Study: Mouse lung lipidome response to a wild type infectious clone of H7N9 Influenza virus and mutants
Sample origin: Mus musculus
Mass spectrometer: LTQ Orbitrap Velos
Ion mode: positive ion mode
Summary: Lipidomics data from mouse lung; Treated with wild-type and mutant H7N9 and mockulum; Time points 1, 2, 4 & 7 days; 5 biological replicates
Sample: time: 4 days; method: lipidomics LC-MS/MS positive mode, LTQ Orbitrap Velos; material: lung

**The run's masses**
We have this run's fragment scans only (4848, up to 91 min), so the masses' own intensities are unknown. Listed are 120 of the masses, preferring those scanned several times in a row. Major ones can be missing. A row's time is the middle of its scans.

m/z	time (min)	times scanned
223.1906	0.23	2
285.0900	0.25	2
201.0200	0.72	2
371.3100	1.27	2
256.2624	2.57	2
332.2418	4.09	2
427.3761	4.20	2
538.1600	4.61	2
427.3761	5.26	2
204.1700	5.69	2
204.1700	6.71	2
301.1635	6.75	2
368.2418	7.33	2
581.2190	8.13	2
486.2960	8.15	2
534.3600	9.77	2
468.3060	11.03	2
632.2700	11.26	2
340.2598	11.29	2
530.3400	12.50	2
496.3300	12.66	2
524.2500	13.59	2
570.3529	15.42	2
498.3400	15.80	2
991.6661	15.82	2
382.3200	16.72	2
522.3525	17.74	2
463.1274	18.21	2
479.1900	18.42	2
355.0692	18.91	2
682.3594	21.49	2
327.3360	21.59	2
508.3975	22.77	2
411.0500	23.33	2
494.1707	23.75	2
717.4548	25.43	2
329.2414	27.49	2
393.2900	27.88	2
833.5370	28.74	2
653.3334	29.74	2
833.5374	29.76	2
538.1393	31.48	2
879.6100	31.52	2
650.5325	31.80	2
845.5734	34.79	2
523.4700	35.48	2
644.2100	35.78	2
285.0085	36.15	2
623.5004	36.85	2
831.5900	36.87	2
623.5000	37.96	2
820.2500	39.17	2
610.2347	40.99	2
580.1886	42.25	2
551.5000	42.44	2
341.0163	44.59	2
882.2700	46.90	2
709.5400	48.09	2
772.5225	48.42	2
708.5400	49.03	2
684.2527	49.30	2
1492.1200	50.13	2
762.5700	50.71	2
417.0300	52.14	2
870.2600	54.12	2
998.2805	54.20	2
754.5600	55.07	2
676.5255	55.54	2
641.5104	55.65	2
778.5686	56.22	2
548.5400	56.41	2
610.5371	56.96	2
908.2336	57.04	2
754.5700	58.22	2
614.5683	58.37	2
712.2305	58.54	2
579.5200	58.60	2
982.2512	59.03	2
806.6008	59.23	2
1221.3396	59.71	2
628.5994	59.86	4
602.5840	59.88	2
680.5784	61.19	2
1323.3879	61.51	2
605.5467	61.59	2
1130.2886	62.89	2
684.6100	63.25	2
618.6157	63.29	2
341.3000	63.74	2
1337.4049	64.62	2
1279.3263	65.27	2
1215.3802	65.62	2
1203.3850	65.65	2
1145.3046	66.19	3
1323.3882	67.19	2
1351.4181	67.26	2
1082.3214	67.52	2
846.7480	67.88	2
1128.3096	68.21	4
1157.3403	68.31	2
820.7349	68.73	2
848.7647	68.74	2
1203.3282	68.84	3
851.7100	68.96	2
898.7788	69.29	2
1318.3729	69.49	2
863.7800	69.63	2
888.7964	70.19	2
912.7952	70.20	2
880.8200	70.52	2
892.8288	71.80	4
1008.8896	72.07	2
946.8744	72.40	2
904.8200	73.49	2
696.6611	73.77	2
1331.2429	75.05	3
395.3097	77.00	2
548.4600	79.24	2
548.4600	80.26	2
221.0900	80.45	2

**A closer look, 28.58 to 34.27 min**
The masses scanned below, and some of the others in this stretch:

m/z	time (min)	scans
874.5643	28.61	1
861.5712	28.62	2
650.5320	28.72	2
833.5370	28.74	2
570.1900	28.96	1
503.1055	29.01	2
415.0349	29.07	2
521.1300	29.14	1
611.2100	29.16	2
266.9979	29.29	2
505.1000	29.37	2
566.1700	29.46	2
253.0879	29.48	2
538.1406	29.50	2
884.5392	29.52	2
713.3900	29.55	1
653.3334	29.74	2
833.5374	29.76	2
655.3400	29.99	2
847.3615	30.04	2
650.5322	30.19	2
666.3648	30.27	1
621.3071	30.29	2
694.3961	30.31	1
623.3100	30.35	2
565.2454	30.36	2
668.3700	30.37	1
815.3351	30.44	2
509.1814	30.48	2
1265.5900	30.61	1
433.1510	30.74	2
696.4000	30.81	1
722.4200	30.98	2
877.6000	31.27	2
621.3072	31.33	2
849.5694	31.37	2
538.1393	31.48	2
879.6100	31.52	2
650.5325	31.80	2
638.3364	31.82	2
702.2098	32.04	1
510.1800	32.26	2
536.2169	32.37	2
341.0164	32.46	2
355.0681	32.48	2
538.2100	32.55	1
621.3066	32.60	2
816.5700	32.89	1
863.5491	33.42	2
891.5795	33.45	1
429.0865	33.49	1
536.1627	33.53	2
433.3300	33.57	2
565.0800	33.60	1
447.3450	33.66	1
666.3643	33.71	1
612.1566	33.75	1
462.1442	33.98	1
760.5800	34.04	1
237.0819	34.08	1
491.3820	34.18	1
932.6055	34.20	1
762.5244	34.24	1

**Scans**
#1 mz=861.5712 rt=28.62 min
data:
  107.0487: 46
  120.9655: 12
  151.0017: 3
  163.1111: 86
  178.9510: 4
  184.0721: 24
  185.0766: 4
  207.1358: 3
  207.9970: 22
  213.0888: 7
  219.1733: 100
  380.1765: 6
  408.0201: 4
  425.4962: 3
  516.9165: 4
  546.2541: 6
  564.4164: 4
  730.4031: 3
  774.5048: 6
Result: Fragments with one fitting formula: 163.1111 C11H15O+, 107.0487 C7H7O+. No formula scored well. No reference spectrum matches.

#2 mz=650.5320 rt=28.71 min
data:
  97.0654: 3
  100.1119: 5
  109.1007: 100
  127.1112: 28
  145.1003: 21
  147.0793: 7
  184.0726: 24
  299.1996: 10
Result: Tentative composition C39H72NO6+. Likely class: Glycerolipids.

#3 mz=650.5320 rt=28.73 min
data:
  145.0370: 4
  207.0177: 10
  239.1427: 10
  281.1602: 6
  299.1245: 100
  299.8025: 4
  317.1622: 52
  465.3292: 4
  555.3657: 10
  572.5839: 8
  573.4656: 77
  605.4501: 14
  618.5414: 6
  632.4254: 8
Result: Tentative composition C39H72NO6+. A better scan would help confirm this. Some main peaks are unassigned, so the spectrum may be mixed.

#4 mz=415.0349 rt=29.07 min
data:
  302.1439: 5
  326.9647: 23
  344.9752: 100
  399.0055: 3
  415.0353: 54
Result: Reads as inorganic or metal-containing ion.

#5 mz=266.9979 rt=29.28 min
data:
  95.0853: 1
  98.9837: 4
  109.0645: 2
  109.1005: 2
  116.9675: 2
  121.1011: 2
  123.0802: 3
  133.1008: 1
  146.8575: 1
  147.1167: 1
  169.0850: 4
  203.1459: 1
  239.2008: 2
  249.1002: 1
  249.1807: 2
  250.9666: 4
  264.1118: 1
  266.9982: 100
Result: No formula scored well. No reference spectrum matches.

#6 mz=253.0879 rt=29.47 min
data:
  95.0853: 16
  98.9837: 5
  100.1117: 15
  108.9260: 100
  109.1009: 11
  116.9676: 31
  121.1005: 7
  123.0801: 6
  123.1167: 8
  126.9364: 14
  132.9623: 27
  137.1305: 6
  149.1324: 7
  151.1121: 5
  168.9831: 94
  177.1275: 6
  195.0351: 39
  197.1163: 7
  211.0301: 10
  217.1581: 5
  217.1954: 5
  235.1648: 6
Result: Fragments with one fitting formula: 149.1324 C11H17+, 123.1167 C9H15+, 121.1005 C9H13+, 109.1009 C8H13+, 95.0853 C7H11+. No formula scored well. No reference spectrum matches.

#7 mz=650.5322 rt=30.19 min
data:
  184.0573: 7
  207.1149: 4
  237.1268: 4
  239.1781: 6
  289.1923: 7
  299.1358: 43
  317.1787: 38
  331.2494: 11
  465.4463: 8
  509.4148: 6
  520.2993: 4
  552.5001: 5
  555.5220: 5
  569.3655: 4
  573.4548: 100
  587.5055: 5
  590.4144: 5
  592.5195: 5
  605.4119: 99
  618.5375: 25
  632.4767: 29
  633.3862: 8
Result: Tentative composition C39H72NO6+. A better scan would help confirm this.

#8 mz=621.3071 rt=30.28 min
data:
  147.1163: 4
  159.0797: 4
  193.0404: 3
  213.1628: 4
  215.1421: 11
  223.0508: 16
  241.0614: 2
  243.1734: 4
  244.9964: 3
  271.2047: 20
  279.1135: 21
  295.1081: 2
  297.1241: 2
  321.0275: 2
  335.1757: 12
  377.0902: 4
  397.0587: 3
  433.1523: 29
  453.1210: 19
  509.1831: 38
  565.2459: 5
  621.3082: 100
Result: Fragments: 509.1831 C25H35O7P2+, 453.1210 C21H27O7P2+, 433.1523 C19H31O7P2+, 279.1135 C15H20O3P+, 271.2047 C19H27O+, 223.0508 C11H12O3P+. Likely formula C33H50O7P2 ([M+H]+, ion C33H51O7P2+). Likely class: Benzene and substituted derivatives.

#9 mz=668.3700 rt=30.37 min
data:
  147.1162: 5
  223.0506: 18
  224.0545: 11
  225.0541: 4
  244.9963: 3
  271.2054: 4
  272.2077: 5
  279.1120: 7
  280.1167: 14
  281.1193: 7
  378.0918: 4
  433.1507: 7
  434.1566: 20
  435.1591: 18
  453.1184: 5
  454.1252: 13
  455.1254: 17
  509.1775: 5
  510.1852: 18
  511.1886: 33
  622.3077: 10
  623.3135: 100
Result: Mass differences fit C2H7N to 623.3135. Fragments with one fitting formula: 147.1162 C11H15+. No formula scored well. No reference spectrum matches.

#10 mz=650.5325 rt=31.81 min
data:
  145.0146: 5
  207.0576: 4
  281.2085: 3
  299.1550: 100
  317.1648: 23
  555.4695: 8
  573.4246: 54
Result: Tentative composition C39H72NO6+. A better scan would help confirm this. Some main peaks are unassigned, so the spectrum may be mixed.

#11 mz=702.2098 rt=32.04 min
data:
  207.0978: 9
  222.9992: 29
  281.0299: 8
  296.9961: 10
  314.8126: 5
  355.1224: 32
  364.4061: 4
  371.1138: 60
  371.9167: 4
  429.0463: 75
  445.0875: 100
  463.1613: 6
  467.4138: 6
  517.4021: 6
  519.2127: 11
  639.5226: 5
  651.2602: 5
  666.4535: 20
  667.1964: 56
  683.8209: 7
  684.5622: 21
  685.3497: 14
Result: Level 4: C30H34F3N3O13 | [M+H]+.

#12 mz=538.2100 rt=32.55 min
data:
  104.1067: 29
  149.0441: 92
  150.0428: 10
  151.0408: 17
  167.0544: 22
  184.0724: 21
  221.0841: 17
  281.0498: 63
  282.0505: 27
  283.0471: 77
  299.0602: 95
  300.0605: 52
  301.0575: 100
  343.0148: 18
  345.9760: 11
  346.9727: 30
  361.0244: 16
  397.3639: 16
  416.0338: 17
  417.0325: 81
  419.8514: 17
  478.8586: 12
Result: Fragments with one fitting formula: 104.1067 C5H14NO+. No formula scored well. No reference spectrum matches.

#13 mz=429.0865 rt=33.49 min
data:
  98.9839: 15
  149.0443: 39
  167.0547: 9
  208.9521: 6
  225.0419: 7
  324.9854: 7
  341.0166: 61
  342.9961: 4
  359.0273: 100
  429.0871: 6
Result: Reads as siloxane background ion.

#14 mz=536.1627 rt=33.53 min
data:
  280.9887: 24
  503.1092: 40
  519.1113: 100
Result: Reads as siloxane background ion. A better scan would help confirm this.

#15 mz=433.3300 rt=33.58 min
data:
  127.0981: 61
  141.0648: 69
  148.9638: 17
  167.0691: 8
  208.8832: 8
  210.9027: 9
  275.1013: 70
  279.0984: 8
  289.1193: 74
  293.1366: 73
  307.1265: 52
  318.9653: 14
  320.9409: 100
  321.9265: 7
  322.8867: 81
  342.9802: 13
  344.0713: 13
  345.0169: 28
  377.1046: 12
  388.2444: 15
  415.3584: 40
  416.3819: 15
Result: Tentative composition C27H45O4+. A better scan would help confirm this. Some main peaks are unassigned, so the spectrum may be mixed.

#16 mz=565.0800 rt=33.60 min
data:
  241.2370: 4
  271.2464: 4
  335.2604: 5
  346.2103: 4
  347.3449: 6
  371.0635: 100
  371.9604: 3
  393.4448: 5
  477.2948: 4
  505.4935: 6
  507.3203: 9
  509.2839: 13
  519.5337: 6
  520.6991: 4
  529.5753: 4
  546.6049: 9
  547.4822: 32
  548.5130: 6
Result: [M+H]+ of C16H26N2O16P2; a weak lead is dTDP-D-glucose, Cc1cn(C2CC(O)C(COP(=O)(O)OP(=O)(O)OC3OC(CO)C(O)C(O)C3O)O2)c(=O)[nH]c1=O or something close to it.

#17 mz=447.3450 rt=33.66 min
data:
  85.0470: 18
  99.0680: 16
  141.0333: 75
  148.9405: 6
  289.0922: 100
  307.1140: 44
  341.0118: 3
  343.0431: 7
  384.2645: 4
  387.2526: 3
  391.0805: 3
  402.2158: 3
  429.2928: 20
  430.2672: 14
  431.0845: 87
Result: Tentative composition C28H47O4+. A better scan would help confirm this. Some main peaks are unassigned, so the spectrum may be mixed.

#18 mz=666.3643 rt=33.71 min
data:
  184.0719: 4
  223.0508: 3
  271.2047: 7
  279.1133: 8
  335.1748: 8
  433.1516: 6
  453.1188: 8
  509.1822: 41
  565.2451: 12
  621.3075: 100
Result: Mass differences fit C2H7N to 621.3075. Ranked ion formulas (unconfirmed): C29H57NNaO14+, score 0.12. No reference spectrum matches.

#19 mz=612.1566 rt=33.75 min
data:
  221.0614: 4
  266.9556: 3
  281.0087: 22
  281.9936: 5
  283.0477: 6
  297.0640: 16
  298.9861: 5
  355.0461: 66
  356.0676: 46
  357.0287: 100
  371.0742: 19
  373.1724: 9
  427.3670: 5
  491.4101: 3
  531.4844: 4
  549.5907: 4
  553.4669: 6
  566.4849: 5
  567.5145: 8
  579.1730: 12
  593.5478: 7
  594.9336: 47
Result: Reads as siloxane background ion. A better scan would help confirm this.

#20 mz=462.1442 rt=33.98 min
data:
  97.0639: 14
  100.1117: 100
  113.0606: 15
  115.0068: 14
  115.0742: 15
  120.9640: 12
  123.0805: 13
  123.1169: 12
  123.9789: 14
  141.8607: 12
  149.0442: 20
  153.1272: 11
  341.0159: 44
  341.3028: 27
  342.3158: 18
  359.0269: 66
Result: Reads as siloxane background ion.

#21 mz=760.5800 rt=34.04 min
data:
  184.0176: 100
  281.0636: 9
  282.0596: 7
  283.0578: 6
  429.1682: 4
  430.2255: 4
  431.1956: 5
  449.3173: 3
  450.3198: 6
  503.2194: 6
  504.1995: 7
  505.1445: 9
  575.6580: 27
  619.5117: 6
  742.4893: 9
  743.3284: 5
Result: Tentative composition C42H83NO8P+. A better scan would help confirm this.

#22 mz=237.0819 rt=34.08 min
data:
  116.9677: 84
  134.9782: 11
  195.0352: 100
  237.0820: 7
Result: Reads as inorganic or metal-containing ion.

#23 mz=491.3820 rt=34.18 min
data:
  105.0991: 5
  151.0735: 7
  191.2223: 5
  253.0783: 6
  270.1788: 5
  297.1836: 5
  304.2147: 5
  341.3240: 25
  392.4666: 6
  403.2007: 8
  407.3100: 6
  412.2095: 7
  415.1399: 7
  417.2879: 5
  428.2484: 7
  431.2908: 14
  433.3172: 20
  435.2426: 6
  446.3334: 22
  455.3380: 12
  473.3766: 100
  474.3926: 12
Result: Tentative composition C29H51N2O4+.

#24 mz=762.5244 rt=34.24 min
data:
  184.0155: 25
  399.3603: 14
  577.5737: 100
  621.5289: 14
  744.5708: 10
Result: Ion formula C40H77NO10P+; adduct and structure open. A better scan would help confirm this.

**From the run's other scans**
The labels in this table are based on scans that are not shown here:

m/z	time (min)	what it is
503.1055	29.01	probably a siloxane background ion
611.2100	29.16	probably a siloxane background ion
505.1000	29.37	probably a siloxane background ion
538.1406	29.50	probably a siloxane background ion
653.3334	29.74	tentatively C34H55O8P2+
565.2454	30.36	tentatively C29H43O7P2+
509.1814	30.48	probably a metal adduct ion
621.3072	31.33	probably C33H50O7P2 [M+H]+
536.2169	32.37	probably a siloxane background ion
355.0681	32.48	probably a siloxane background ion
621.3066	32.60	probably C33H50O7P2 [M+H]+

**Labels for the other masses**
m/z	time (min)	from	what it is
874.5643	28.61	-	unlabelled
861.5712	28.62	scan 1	unlabelled
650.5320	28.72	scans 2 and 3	tentatively C39H72NO6+
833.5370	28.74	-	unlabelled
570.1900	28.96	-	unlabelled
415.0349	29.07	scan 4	probably an inorganic or metal-containing ion
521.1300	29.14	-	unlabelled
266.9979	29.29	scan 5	unlabelled
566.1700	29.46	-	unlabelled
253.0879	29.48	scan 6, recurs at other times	unlabelled (perhaps background, or a peak's tail)
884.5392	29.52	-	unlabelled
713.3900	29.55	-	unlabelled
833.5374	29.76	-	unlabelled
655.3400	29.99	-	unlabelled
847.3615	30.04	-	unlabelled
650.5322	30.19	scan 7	tentatively C39H72NO6+
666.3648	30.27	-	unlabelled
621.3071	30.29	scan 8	probably C33H50O7P2 [M+H]+
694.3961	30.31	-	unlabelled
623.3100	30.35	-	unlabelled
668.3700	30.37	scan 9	unlabelled
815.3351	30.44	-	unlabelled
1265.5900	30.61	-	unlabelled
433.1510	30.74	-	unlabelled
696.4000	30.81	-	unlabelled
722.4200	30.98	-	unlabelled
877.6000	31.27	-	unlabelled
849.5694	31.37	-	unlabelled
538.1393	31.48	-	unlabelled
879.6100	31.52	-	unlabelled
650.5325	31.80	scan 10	tentatively C39H72NO6+ (the spectrum may be mixed)
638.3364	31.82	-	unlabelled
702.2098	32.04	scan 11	probably C30H34F3N3O13 [M+H]+
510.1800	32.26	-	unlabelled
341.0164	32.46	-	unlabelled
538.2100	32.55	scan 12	unlabelled
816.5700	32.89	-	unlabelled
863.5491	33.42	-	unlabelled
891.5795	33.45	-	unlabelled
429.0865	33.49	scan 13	probably a siloxane background ion
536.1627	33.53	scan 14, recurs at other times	probably a siloxane background ion (perhaps background, or a peak's tail)
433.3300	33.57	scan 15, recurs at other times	tentatively C27H45O4+ (the spectrum may be mixed) (perhaps background, or a peak's tail)
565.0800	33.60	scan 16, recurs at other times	tentatively dTDP-D-glucose or an isomer, C16H26N2O16P2 [M+H]+ (perhaps background, or a peak's tail)
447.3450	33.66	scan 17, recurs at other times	tentatively C28H47O4+ (the spectrum may be mixed) (perhaps background, or a peak's tail)
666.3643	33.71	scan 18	unlabelled
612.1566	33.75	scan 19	probably a siloxane background ion
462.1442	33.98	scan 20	probably a siloxane background ion
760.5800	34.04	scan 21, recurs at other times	tentatively C42H83NO8P+ (perhaps background, or a peak's tail)
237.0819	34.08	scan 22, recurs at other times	probably an inorganic or metal-containing ion (perhaps background, or a peak's tail)
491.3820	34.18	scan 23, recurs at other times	tentatively C29H51N2O4+ (perhaps background, or a peak's tail)
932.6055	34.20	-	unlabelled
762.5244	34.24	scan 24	probably C40H77NO10P+